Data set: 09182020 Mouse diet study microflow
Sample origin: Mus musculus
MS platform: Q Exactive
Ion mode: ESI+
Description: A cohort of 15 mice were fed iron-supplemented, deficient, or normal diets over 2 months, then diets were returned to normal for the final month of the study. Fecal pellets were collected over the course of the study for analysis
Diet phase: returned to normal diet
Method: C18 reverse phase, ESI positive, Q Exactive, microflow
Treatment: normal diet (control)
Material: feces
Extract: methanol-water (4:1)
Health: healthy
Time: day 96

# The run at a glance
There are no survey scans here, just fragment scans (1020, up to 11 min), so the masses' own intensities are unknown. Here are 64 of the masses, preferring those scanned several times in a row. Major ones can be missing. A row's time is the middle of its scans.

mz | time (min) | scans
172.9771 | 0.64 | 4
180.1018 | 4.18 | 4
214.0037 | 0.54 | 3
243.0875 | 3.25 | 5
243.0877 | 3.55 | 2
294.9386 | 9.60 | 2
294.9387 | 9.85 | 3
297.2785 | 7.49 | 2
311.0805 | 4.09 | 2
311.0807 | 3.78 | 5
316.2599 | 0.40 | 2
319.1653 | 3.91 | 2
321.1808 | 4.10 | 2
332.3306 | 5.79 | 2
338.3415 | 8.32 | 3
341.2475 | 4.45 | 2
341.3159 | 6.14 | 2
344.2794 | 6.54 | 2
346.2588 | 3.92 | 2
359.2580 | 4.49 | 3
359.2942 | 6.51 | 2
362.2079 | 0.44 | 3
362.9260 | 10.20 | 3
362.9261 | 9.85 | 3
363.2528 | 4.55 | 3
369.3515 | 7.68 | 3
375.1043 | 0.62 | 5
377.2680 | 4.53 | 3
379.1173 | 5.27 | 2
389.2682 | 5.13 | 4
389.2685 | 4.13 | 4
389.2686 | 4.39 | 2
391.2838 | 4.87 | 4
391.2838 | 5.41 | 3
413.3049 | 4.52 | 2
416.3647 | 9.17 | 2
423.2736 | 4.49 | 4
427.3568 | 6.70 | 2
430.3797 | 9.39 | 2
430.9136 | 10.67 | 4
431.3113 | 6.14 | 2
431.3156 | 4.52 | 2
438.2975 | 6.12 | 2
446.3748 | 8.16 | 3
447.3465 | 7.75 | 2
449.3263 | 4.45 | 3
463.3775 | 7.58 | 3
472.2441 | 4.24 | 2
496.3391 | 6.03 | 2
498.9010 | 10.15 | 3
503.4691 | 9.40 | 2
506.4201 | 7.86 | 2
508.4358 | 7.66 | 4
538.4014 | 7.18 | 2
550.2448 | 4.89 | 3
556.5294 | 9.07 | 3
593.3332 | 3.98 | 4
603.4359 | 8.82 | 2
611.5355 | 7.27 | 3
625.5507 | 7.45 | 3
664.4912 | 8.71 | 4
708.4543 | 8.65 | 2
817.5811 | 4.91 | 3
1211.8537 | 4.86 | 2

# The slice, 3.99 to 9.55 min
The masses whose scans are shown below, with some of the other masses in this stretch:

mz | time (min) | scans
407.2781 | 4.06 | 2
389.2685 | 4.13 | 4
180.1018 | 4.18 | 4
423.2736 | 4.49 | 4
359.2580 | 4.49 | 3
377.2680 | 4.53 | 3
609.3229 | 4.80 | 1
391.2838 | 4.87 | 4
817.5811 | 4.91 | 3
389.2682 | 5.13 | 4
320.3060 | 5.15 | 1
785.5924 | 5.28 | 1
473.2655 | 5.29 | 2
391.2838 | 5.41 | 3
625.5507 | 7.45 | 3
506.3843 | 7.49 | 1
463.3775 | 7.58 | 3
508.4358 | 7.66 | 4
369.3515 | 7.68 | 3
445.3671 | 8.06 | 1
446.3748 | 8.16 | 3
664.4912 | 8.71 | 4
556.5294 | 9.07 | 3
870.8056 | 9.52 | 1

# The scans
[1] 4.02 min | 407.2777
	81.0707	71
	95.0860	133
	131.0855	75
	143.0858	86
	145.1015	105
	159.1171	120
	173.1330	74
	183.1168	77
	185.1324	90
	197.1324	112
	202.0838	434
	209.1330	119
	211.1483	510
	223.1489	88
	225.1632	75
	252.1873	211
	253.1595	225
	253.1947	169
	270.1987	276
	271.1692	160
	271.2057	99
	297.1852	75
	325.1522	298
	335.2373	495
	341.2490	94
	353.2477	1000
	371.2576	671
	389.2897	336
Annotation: Fragment formulas: 353.2477 C24H33O2+, 335.2373 C24H31O+, 211.1483 C16H19+. Ion C24H39O5+, likely [M+H]+ of C24H38O5; structure open. Class: Steroids and steroid derivatives.
Ranked candidates:
  7-Ketodeoxycholic acid, CC(CCC(=O)O)C1CCC2C3C(=O)CC4CC(O)CCC4(C)C3CC(O)C12C as [M+H]+ 29%
  CC(CCC(=O)O)C1C(O)CC2C3C(O)CC4CC(O)CCC4(C)C3CC(O)C21C as [M+H-H2O]+ 7%
  something else 64%

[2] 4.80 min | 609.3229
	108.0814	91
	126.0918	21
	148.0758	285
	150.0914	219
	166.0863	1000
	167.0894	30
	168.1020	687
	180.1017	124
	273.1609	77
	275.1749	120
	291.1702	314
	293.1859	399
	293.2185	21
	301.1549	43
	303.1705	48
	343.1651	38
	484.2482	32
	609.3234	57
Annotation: By mass alone: 150.0914 C9H12NO+, 108.0814 C7H10N+.

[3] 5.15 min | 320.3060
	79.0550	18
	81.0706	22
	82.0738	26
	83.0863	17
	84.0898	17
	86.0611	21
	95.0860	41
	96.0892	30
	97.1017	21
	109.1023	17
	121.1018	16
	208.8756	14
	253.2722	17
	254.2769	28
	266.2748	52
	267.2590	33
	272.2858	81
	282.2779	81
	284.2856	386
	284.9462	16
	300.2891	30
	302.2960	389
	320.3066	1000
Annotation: Precursor loses H2O to 302.2960, 2 H2O to 284.2856, 3 H2O to 266.2748. By mass alone: 97.1017 C7H13+, 95.0860 C7H11+.

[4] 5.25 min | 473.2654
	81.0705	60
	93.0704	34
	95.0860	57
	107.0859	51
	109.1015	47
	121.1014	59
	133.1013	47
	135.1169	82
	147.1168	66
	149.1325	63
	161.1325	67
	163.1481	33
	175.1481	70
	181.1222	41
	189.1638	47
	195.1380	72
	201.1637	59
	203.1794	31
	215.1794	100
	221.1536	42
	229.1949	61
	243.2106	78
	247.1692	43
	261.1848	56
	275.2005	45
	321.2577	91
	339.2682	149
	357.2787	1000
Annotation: Assigned ions: 243.2106 C18H27+, 215.1794 C16H23+, 195.1380 C12H19O2+, 175.1481 C13H19+, 161.1325 C12H17+, 135.1169 C10H15+. Ion formula probably C24H42O7P+. Some main peaks are unassigned, so the spectrum may be mixed.

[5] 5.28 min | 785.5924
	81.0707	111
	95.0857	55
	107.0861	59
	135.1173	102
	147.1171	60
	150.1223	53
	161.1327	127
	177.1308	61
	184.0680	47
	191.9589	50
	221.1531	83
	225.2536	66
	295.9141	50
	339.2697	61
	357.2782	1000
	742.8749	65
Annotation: Composition C48H81O8+; not identified further.

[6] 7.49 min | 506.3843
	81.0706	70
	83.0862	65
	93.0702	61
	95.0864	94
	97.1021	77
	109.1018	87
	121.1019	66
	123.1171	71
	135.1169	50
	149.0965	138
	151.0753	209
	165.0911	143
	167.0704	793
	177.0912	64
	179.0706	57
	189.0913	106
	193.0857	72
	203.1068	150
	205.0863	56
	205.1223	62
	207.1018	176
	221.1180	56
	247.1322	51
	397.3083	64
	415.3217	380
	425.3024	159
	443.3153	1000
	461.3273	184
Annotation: Ion formula probably C30H52NO5+.

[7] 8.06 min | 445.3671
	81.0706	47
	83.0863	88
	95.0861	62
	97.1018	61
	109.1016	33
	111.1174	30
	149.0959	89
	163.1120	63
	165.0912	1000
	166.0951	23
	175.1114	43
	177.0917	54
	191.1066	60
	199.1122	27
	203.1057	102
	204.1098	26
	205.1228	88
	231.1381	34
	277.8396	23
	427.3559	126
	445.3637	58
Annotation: Ion C29H49O3+, likely [M+H]+ of C29H48O3; structure open. Class: Prenol lipids.
Ranked candidates for C29H48O3 [M+H]+:
  Cc1c(C)c2c(c(C)c1O)CC(=O)C(C)(CCCC(C)CCCC(C)CCCC(C)C)O2 9%
  Cc1c(C)c2c(c(C)c1O)CCC(C)(CCCC(C)CCCC(C)CCCC1(C)CO1)O2 (in silico) 7%
  Cc1c(C)c2c(c(C)c1O)CCC(C)(CCCC(C)CCCC(C)CCC1OC1(C)C)O2 (in silico) 3%
  something else 81%

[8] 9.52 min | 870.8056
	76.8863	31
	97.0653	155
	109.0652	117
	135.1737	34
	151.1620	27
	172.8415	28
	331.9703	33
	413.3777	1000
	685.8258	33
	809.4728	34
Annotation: By mass alone: 109.0652 C7H9O+, 97.0653 C6H9O+.

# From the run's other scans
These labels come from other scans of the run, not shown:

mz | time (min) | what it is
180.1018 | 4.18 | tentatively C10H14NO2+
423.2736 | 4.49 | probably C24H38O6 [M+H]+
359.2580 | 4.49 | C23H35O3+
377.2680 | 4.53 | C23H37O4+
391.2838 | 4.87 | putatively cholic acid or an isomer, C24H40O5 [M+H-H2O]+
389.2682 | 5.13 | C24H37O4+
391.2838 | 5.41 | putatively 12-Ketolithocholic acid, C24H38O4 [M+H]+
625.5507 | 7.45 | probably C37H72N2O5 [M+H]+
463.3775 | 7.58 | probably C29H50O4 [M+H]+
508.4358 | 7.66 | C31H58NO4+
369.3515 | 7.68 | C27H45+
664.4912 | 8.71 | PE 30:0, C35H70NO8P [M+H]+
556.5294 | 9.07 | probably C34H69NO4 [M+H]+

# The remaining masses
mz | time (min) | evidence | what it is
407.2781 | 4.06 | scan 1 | probably C24H38O5 [M+H]+
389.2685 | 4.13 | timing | probably [M+H-H2O]+ of the molecule that gives 407.2781 (C24H38O5)
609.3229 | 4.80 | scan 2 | no label
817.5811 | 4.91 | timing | probably [2M+H]+ of the molecule that gives 391.2838 (putatively cholic acid or an isomer)
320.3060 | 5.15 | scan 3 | no label
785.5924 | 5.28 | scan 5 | probably C48H81O8+
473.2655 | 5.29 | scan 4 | tentatively C24H42O7P+ (the spectrum may be mixed)
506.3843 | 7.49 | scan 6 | tentatively C30H52NO5+
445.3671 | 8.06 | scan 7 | probably C29H48O3 [M+H]+
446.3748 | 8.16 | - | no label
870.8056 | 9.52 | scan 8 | no label

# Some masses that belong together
- At 4.06 min, 2 masses probably come from one molecule, C24H38O5: 407.2781 [M+H]+ and 389.2685 [M+H-H2O]+.
- At 4.87 min, 2 masses probably come from one molecule, putatively cholic acid or an isomer (C24H40O5): 391.2838 [M+H-H2O]+ and 817.5811 [2M+H]+.